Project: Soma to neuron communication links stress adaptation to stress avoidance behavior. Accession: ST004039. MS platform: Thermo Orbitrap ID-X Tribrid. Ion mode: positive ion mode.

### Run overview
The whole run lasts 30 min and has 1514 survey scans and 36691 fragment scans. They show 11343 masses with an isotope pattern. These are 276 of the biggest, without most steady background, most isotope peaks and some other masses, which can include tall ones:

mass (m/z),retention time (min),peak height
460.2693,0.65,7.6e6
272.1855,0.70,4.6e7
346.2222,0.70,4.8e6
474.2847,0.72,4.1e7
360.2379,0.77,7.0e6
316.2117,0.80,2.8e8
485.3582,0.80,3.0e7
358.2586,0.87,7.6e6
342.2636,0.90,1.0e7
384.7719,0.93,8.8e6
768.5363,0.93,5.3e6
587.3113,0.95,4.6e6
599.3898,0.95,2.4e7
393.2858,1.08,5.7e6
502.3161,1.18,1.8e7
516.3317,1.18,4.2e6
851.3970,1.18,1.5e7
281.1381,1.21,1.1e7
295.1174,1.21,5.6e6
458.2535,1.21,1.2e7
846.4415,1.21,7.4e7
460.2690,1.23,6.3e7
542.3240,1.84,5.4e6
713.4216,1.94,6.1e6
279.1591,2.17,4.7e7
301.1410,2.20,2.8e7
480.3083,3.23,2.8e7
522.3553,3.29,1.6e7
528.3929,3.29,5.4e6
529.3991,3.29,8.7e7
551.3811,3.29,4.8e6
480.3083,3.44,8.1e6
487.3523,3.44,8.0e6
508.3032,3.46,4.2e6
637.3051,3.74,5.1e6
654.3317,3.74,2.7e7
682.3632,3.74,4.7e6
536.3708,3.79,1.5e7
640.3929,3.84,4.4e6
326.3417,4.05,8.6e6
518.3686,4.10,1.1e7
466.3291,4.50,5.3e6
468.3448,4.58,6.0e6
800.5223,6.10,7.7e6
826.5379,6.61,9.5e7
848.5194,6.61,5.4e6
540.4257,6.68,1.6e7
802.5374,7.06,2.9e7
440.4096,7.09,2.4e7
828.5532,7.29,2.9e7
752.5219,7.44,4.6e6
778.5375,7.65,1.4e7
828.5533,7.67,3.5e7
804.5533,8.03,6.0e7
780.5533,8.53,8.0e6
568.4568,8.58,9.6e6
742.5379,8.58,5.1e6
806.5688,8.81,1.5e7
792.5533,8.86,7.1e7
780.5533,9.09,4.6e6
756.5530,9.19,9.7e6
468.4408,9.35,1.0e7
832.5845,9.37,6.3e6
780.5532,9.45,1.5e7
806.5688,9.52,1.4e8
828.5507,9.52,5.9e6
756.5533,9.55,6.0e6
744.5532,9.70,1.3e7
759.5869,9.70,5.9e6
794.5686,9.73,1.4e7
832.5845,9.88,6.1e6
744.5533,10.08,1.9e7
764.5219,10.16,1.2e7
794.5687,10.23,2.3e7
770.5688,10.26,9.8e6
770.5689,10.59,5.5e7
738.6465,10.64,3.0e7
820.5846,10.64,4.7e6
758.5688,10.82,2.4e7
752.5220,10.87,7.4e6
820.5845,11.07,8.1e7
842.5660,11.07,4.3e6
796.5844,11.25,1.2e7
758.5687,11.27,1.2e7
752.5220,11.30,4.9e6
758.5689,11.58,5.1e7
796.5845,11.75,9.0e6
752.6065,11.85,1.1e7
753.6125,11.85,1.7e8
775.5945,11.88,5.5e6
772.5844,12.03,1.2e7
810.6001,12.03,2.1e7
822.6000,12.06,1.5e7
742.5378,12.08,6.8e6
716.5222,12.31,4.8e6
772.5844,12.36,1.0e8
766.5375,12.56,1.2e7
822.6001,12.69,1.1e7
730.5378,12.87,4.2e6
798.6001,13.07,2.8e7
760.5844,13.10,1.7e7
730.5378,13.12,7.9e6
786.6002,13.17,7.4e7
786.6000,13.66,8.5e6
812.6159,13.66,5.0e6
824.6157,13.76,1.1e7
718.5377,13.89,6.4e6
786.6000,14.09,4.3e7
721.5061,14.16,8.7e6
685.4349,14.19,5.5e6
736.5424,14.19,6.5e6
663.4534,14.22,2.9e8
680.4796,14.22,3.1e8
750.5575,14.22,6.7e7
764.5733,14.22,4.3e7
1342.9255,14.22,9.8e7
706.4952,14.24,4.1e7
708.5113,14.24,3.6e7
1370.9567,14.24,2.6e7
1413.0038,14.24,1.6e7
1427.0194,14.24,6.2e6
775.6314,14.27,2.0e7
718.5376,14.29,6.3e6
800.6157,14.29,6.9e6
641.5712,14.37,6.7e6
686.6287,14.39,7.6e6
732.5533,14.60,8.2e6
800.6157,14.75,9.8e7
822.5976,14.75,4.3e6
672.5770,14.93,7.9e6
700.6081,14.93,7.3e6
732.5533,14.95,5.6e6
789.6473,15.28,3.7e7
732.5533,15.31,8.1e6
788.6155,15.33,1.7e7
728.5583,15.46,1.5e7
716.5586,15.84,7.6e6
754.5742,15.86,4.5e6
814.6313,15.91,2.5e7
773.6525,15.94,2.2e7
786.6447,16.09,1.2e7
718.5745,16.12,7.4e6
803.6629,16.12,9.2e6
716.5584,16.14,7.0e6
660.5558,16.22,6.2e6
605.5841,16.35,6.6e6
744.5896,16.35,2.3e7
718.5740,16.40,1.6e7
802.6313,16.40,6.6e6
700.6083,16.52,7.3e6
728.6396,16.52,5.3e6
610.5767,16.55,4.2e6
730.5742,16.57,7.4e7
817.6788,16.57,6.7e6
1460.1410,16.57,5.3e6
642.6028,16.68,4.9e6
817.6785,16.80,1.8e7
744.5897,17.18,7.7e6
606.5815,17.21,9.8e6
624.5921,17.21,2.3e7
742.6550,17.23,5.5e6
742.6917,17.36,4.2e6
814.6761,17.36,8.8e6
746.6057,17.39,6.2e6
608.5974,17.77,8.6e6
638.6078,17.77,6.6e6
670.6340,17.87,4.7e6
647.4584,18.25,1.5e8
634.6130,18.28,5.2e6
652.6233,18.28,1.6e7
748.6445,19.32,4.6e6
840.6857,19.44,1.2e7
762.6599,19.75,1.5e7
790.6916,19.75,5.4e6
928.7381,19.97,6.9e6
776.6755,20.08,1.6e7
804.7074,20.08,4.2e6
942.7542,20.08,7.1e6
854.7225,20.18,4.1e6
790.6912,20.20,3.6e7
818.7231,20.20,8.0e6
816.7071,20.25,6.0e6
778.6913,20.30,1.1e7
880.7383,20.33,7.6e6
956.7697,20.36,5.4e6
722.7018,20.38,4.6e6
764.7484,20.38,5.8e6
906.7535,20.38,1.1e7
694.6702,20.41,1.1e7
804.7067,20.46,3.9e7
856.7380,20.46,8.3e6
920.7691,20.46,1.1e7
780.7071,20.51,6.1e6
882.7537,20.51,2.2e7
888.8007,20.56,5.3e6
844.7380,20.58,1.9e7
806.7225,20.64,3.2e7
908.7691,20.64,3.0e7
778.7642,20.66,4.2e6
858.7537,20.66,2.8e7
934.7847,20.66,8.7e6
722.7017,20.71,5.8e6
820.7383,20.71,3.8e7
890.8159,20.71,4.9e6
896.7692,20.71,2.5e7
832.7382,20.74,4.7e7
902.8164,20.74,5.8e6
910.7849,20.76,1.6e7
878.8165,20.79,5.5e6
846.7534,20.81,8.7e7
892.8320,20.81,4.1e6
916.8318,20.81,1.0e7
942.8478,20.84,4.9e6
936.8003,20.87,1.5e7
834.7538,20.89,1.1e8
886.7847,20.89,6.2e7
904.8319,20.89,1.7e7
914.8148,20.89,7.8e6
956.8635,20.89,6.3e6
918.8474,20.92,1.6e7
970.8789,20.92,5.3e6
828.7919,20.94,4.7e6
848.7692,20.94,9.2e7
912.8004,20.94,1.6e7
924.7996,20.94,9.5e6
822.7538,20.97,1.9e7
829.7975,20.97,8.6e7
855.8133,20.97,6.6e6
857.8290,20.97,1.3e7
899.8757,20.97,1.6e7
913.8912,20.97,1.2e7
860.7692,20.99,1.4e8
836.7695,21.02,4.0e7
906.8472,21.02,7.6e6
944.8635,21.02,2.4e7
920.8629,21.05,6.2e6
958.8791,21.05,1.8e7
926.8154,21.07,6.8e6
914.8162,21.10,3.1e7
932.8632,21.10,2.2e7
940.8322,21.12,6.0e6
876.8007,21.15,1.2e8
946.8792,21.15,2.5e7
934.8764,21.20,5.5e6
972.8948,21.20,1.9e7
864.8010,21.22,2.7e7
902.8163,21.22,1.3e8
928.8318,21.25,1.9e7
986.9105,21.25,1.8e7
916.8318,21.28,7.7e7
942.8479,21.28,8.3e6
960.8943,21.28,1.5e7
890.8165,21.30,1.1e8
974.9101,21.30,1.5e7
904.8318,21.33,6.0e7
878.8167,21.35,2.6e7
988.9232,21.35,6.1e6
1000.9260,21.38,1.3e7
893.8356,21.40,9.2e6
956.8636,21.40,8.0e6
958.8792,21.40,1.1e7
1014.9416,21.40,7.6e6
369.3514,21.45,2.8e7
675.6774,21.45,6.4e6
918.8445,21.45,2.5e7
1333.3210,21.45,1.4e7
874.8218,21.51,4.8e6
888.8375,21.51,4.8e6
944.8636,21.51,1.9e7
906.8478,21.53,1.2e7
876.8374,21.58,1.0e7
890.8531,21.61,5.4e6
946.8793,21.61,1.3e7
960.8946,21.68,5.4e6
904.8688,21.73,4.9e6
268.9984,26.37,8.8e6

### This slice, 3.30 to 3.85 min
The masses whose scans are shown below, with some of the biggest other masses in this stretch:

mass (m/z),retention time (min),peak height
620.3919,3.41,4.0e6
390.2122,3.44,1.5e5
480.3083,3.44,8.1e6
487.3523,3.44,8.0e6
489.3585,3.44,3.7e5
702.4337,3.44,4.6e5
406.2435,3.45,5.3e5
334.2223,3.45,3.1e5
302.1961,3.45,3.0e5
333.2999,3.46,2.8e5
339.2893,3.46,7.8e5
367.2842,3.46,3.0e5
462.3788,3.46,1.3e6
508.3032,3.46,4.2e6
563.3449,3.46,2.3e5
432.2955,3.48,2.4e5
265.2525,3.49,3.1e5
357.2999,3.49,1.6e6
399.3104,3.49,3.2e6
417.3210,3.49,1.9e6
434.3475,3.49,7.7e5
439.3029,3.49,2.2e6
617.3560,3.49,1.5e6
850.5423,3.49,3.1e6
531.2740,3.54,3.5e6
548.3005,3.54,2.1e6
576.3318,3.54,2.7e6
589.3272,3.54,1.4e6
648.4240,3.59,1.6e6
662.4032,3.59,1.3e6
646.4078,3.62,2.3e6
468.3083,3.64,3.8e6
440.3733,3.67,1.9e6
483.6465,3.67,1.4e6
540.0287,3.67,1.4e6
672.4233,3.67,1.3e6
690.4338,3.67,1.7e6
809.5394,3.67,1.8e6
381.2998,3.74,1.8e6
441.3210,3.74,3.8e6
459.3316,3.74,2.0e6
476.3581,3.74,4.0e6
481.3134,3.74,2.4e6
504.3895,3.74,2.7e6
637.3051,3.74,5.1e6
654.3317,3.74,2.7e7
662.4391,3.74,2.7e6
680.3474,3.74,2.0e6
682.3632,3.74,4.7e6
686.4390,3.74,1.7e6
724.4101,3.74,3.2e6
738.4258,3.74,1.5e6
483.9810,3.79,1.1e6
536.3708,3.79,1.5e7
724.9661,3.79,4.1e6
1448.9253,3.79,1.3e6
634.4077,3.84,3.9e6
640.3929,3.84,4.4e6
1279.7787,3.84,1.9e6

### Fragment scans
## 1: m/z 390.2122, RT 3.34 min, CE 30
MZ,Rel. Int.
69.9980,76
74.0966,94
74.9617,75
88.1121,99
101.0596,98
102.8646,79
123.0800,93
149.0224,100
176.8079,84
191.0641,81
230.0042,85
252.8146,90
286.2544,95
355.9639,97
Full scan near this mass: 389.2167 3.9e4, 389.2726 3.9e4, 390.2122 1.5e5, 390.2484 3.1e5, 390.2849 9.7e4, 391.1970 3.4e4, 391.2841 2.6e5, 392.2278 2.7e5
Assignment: Tentative composition C18H32NO8+. This scan alone may not settle the call. Some main peaks are unassigned, so the spectrum may be mixed. The spectrum may be mixed.

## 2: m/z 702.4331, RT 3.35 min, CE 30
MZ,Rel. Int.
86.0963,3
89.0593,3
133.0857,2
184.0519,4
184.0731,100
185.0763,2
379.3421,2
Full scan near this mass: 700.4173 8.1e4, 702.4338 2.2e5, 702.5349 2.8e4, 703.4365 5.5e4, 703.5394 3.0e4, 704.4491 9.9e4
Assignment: Tentatively the lipid PS 30:3 (C36H64NO10P, [M+H]+). (p = 0.54).
Annotated peaks: 184.0731 C5H15NO4P+

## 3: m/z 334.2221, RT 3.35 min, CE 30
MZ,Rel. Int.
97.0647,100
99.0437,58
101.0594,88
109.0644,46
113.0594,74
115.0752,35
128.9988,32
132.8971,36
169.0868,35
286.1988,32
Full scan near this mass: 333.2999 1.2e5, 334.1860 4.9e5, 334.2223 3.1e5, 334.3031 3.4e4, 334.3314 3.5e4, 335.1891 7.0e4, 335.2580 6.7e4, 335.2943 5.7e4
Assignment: C16H32NO6+; most likely C16H28O6 as [M+NH4]+. No structure assigned. (p = 0.76) The spectrum may be mixed.
Annotated peaks: 97.0647 C6H9O+; 99.0437 C5H7O2+; 101.0594 C5H9O2+; 109.0644 C7H9O+; 113.0594 C6H9O2+; 115.0752 C6H11O2+

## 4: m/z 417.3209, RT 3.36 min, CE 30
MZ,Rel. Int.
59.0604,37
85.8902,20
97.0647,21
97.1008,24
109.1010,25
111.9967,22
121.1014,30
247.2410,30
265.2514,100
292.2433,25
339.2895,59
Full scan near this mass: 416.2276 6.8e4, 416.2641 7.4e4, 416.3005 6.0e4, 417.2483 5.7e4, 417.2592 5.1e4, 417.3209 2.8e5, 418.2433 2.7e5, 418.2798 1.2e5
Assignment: C23H45O6+; most likely C23H44O6 as [M+H]+. No structure assigned. (p = 0.72).
Annotated peaks: 97.0647 C6H9O+; 97.1008 C7H13+; 109.1010 C8H13+; 121.1014 C9H13+; 265.2514 C18H33O+ (loss of C5H12O5); 339.2895 C21H39O3+ (loss of C2H6O3)
Candidates for C23H44O6 [M+H]+, with the chance of each: CC(=O)OC(CCCCCCCCCCCCC(C)C)CC(=O)OC(CO)CO (0.06); 2,3-dihydroxypropyl 12-acetyloxyoctadecanoate, CCCCCCC(CCCCCCCCCCC(=O)OCC(O)CO)OC(C)=O (0.03); 2-O-[(3r)-3-(acetyloxy)octadecanoyl]-glycerol, CCCCCCCCCCCCCCCC(CC(=O)OC(CO)CO)OC(C)=O (0.03); not listed (0.88)

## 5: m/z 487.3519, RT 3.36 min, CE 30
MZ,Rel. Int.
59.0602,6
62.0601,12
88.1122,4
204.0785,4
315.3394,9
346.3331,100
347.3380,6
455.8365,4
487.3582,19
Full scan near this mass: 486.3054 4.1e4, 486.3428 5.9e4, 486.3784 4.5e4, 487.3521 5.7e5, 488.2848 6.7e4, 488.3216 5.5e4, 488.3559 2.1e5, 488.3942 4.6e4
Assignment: Losses from the precursor: C2H8NO4P to 346.3331. Fragments with one fitting formula: 62.0601 C2H8NO+, 59.0602 C2H7N2+.

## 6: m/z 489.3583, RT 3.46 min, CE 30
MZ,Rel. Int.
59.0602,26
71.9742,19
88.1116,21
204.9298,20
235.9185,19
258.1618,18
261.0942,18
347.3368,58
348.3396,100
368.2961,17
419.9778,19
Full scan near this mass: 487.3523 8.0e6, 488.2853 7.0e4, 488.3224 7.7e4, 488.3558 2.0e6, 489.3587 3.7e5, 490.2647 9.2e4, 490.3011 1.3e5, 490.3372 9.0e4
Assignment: Losses from the precursor: C2H8NO4P to 348.3396. Fragments with one fitting formula: 88.1116 C5H14N+, 59.0602 C2H7N2+.

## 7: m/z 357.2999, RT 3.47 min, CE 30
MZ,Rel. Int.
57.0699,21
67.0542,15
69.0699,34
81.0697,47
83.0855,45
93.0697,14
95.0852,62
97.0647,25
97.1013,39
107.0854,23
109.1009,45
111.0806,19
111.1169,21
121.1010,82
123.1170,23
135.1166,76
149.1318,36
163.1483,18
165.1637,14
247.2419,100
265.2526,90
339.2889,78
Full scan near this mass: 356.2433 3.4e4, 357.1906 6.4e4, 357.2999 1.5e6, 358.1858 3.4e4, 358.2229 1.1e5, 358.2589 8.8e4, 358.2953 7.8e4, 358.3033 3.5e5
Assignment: [M+H]+ of MG 18:1, C21H40O4; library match, given at the level the spectrum supports.
Annotated peaks: 57.0699 C4H9+; 67.0542 C5H7+; 69.0699 C5H9+; 81.0697 C6H9+; 83.0855 C6H11+; 93.0697 C7H9+; 95.0852 C7H11+; 97.0647 C6H9O+; 97.1013 C7H13+; 107.0854 C8H11+; 109.1009 C8H13+; 111.0806 C7H11O+; 111.1169 C8H15+; 121.1010 C9H13+; 123.1170 C9H15+; 135.1166 C10H15+; 149.1318 C11H17+; 163.1483 C12H19+; 165.1637 C12H21+ (loss of C9H20O4); 247.2419 C18H31+; 265.2526 C18H33O+ (loss of C3H8O3); 339.2889 C21H39O3+ (loss of H2O)

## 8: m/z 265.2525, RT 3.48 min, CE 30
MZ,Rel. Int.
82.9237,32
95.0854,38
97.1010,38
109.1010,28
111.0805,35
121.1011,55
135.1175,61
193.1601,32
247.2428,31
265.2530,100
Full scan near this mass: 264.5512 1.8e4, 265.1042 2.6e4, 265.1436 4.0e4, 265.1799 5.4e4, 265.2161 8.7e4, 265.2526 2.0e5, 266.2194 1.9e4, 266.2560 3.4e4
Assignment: Appears at about the same time as scan 7, whose fragments include this mass, so it may be a piece broken off in the ion source. Going by this scan only: Composition C18H33O+; not identified further. (p = 1.00).
Annotated peaks: 95.0854 C7H11+ (loss of C11H22O); 97.1010 C7H13+ (loss of C11H20O); 109.1010 C8H13+ (loss of C10H20O); 111.0805 C7H11O+ (loss of C11H22); 121.1011 C9H13+ (loss of C9H20O); 135.1175 C10H15+ (loss of C8H18O); 265.2530 precursor

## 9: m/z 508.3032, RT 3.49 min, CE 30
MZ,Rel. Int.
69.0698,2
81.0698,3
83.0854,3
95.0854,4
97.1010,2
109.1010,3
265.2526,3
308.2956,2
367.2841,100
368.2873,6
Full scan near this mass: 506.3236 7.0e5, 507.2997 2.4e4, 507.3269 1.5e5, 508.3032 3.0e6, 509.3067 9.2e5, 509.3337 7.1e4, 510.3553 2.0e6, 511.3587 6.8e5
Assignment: Composition C24H47NO8P+; not identified further. (p = 1.00). Likely class: Glycerophospholipids.
Annotated peaks: 95.0854 C7H11+; 367.2841 C22H39O4+ (loss of C2H8NO4P)

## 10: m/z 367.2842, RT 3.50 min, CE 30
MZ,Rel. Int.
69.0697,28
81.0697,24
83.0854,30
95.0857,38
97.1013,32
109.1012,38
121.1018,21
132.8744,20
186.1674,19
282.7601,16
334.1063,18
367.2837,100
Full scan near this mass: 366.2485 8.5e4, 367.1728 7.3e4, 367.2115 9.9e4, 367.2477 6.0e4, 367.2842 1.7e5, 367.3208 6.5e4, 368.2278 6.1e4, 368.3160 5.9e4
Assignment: Comes out with scan 9, whose fragments include this mass, so it may be a piece broken off in the ion source. From this scan alone: Composition C22H39O4+; not identified further. (p = 0.99).
Annotated peaks: 69.0697 C5H9+; 81.0697 C6H9+; 83.0854 C6H11+; 95.0857 C7H11+; 97.1013 C7H13+; 109.1012 C8H13+; 121.1018 C9H13+; 367.2837 precursor

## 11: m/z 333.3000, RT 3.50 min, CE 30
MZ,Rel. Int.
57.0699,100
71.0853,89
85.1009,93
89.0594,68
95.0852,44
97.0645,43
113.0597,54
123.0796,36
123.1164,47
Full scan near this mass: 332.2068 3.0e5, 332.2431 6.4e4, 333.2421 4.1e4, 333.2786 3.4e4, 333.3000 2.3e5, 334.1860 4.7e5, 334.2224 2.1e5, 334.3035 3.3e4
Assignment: [M+H]+ of C19H40O4; a weak lead is 2-[2-(2-tridecoxyethoxy)ethoxy]ethanol, CCCCCCCCCCCCCOCCOCCOCCO or something close to it. (p = 0.59). Likely class: Organooxygen compounds.
Annotated peaks: 57.0699 C4H9+; 71.0853 C5H11+; 85.1009 C6H13+; 95.0852 C7H11+; 97.0645 C6H9O+; 113.0597 C6H9O2+; 123.0796 C8H11O+; 123.1164 C9H15+

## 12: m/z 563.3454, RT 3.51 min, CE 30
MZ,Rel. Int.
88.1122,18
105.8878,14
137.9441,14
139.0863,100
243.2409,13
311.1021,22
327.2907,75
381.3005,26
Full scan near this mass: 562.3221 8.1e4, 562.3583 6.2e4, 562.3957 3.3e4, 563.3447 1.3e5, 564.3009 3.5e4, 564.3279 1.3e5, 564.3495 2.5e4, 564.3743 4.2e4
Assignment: Fragments with one fitting formula: 139.0863 C7H11N2O+, 88.1122 C5H14N+.

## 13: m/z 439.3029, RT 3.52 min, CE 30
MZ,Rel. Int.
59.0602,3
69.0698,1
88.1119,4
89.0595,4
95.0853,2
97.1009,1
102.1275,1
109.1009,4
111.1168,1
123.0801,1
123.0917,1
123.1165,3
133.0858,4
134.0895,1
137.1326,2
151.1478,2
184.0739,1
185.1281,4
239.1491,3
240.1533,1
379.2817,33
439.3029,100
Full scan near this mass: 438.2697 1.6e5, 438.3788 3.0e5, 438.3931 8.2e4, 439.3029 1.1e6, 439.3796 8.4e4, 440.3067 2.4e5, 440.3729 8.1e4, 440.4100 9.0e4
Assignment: Comes out with scan 4, and together they fit one molecule, C23H44O6, as [M+H]+ there and [M+Na]+ here. The ion is then C23H44NaO6+.
Annotated peaks: 95.0853 C7H11+; 109.1009 C8H13+; 123.1165 C9H15+; 137.1326 C10H17+; 151.1478 C11H19+; 239.1491 C10H23O6+; 379.2817 C21H40NaO4+ (loss of C2H4O2); 439.3029 precursor

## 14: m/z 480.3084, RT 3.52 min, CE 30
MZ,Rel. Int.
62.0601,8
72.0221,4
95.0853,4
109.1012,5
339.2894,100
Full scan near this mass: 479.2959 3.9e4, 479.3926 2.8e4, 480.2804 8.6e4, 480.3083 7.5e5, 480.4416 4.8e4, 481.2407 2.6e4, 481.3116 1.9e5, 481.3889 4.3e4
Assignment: [M+H]+ of LPE 18:1, C23H46NO7P (rule-based lipid annotation). Double-bond position and branching are not determined.
Annotated peaks: 62.0601 C2H8NO+; 95.0853 C7H11+; 109.1012 C8H13+; 339.2894 C21H39O3+ (loss of C2H8NO4P)

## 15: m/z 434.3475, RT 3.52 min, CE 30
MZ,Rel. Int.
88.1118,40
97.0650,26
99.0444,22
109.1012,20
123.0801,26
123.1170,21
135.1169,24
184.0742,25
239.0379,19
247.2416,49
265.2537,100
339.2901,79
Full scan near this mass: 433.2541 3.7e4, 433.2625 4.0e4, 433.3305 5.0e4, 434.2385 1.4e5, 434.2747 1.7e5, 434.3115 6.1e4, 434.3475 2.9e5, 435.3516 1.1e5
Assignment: Comes out with scan 4, and together they fit one molecule, C23H44O6, as [M+H]+ there and [M+NH4]+ here. The ion is then C23H48NO6+.

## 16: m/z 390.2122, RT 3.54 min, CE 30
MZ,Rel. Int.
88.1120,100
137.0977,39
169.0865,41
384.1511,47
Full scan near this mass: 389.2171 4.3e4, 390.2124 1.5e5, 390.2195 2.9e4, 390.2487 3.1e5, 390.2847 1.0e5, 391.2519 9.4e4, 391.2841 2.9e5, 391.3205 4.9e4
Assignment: Tentative composition C18H32NO8+. This scan alone may not settle the call. (p = 0.80) The spectrum may be mixed.
Annotated peaks: 169.0865 C9H13O3+

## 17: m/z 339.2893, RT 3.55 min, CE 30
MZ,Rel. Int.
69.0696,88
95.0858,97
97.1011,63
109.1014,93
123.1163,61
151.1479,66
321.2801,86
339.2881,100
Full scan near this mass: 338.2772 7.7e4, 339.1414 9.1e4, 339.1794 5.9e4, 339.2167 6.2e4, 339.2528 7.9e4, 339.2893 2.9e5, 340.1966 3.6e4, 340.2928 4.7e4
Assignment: Comes out with scan 7, and the two masses fit one molecule, C21H40O4, as [M+H]+ there and [M+H-H2O]+ here. The ion is then C21H39O3+.
Annotated peaks: 69.0696 C5H9+; 95.0858 C7H11+; 97.1011 C7H13+; 109.1014 C8H13+; 123.1163 C9H15+; 151.1479 C11H19+ (loss of C10H20O3); 339.2881 precursor

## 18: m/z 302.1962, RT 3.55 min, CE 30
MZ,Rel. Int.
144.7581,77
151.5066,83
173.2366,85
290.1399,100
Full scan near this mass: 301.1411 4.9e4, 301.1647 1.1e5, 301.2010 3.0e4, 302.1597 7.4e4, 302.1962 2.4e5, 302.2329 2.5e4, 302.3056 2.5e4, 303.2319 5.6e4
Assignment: Tentative composition C15H28NO5+. This scan alone may not settle the call. Some main peaks are unassigned, so the spectrum may be mixed.

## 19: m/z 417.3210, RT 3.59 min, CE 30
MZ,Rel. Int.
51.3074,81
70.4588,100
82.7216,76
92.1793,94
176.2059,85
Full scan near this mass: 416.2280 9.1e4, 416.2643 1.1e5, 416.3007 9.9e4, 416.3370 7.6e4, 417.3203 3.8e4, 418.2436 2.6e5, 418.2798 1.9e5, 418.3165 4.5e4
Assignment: Composition C23H45O6+; not identified further. Another ion of the same compound would help confirm this. Some main peaks are unassigned, so the spectrum may be mixed. The spectrum may be mixed.

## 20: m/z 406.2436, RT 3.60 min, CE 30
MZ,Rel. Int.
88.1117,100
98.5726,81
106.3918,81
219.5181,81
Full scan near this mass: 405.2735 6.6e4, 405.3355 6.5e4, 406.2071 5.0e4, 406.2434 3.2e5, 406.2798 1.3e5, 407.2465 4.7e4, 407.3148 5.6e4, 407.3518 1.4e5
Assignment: Tentative composition C19H36NO8+. Another ion of the same compound would help confirm this. Some main peaks are unassigned, so the spectrum may be mixed.

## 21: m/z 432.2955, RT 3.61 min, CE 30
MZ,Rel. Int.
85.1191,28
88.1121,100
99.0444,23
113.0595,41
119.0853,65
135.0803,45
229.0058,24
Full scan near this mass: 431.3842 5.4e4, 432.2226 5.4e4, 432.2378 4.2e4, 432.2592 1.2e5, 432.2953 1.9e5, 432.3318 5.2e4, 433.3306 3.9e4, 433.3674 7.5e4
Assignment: Tentative formulas, best first: C22H42NO7+, score 0.54. If C22H42NO7+: fragment formulas: 135.0803 C9H11O+, 119.0853 C9H11+, 113.0595 C6H9O2+, 99.0444 C5H7O2+. The spectrum may be mixed.

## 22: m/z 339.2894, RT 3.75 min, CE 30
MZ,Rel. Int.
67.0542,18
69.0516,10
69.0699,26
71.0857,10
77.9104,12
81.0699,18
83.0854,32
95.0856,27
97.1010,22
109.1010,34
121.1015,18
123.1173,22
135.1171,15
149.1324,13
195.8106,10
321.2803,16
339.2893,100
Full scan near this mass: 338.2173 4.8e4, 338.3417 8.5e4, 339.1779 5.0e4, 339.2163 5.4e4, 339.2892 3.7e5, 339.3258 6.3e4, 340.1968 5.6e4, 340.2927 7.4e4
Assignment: This mass peaks at the same time as that of scan 7, and together they fit one molecule, C21H40O4, as [M+H]+ there and [M+H-H2O]+ here. So this ion is probably C21H39O3+.
Annotated peaks: 67.0542 C5H7+; 69.0699 C5H9+; 71.0857 C5H11+; 81.0699 C6H9+; 83.0854 C6H11+; 95.0856 C7H11+; 97.1010 C7H13+; 109.1010 C8H13+; 121.1015 C9H13+; 123.1173 C9H15+; 135.1171 C10H15+; 149.1324 C11H17+ (loss of C10H22O3); 339.2893 precursor

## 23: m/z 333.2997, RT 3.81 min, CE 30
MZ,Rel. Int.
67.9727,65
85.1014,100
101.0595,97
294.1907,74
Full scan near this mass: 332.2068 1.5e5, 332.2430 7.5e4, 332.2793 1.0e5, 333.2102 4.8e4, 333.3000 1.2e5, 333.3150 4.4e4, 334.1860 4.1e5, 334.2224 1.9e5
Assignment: [M+H]+ of C19H40O4; a weak lead is 2-[2-(2-tridecoxyethoxy)ethoxy]ethanol, CCCCCCCCCCCCCOCCOCCOCCO or something close to it. (p = 0.59) Likely class: Organooxygen compounds. This scan alone may not settle the call. The spectrum may be mixed.
Annotated peaks: 85.1014 C6H13+; 101.0595 C5H9O2+

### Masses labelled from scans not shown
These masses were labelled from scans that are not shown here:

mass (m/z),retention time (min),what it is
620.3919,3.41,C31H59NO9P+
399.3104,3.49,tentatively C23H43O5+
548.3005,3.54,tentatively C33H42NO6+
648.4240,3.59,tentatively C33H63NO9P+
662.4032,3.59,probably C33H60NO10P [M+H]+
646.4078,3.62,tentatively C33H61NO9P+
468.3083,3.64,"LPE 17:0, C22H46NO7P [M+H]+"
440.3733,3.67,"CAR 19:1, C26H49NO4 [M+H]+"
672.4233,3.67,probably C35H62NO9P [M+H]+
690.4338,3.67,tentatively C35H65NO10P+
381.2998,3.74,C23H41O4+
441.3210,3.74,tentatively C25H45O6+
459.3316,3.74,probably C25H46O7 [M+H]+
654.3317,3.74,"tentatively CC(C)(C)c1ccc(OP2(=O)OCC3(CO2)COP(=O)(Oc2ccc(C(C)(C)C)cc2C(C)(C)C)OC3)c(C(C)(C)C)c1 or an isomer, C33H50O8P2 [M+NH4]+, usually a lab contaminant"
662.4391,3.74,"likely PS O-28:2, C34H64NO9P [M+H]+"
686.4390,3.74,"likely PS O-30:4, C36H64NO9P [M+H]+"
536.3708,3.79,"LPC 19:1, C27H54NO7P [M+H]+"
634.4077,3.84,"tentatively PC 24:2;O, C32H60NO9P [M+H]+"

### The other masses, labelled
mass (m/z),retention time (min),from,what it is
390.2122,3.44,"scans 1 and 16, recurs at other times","tentatively C18H32NO8+ (the spectrum may be mixed) (perhaps background, or a peak's tail)"
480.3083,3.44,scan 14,"LPE 18:1, C23H46NO7P [M+H]+"
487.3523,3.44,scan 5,unknown
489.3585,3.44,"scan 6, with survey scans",probably an isotope peak of 487.3523
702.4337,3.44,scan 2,"tentatively PS 30:3, C36H64NO10P [M+H]+"
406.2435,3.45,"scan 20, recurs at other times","tentatively C19H36NO8+ (the spectrum may be mixed) (perhaps background, or a peak's tail)"
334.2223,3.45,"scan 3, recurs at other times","probably C16H28O6 [M+NH4]+ (the spectrum may be mixed) (perhaps background, or a peak's tail)"
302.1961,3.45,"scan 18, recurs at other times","tentatively C15H28NO5+ (the spectrum may be mixed) (perhaps background, or a peak's tail)"
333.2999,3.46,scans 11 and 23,"tentatively 2-[2-(2-tridecoxyethoxy)ethoxy]ethanol or an isomer, C19H40O4 [M+H]+, usually a lab contaminant"
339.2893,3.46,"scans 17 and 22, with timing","C21H39O3+, probably an in-source fragment of the molecule that gives 480.3083 (LPE 18:1)"
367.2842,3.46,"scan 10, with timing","C22H39O4+, probably an in-source fragment of the molecule that gives 508.3032 (C24H47NO8P+)"
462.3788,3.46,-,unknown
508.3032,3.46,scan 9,C24H47NO8P+
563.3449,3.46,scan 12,unknown
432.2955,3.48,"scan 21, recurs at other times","unknown (perhaps background, or a peak's tail)"
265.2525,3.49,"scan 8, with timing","C18H33O+, probably an in-source fragment of the molecule that gives 357.2999 (putatively MG 18:1)"
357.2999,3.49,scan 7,"putatively MG 18:1, C21H40O4 [M+H]+"
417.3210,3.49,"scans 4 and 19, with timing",probably [M+H]+ of the molecule that gives 439.3029 (C23H44O6)
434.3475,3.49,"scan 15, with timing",probably [M+NH4]+ of the molecule that gives 439.3029 (C23H44O6)
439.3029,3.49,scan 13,probably C23H44O6 [M+Na]+
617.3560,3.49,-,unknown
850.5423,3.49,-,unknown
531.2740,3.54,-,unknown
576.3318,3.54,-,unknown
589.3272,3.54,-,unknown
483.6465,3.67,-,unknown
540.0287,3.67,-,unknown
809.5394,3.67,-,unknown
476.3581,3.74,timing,probably [M+NH4]+ of the molecule that gives 459.3316 (C25H46O7)
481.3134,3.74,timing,probably [M+Na]+ of the molecule that gives 459.3316 (C25H46O7)
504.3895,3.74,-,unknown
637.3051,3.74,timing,"probably [M+H]+ of the molecule that gives 654.3317 (C33H50O8P2), usually a lab contaminant"
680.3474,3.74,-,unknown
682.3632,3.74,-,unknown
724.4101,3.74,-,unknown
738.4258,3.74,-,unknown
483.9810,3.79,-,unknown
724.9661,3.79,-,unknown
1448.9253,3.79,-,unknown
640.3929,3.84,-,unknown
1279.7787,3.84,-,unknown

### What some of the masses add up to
- At 3.44 min, 2 masses probably come from one molecule, LPE 18:1 (C23H46NO7P): 480.3083 [M+H]+ and 339.2893 fragment.
- At 3.49 min, 2 masses probably come from one molecule, putatively MG 18:1 (C21H40O4): 357.2999 [M+H]+ and 265.2525 fragment.
- At 3.49 min, 3 masses probably come from one molecule, C23H44O6: 439.3029 [M+Na]+, 417.3210 [M+H]+ and 434.3475 [M+NH4]+.
- At 3.74 min, 2 masses probably come from one molecule, tentatively CC(C)(C)c1ccc(OP2(=O)OCC3(CO2)COP(=O)(Oc2ccc(C(C)(C)C)cc2C(C)(C)C)OC3)c(C(C)(C)C)c1 or an isomer (C33H50O8P2), usually a lab contaminant: 654.3317 [M+NH4]+ and 637.3051 [M+H]+.
- At 3.74 min, 3 masses probably come from one molecule, C25H46O7: 459.3316 [M+H]+, 481.3134 [M+Na]+ and 476.3581 [M+NH4]+.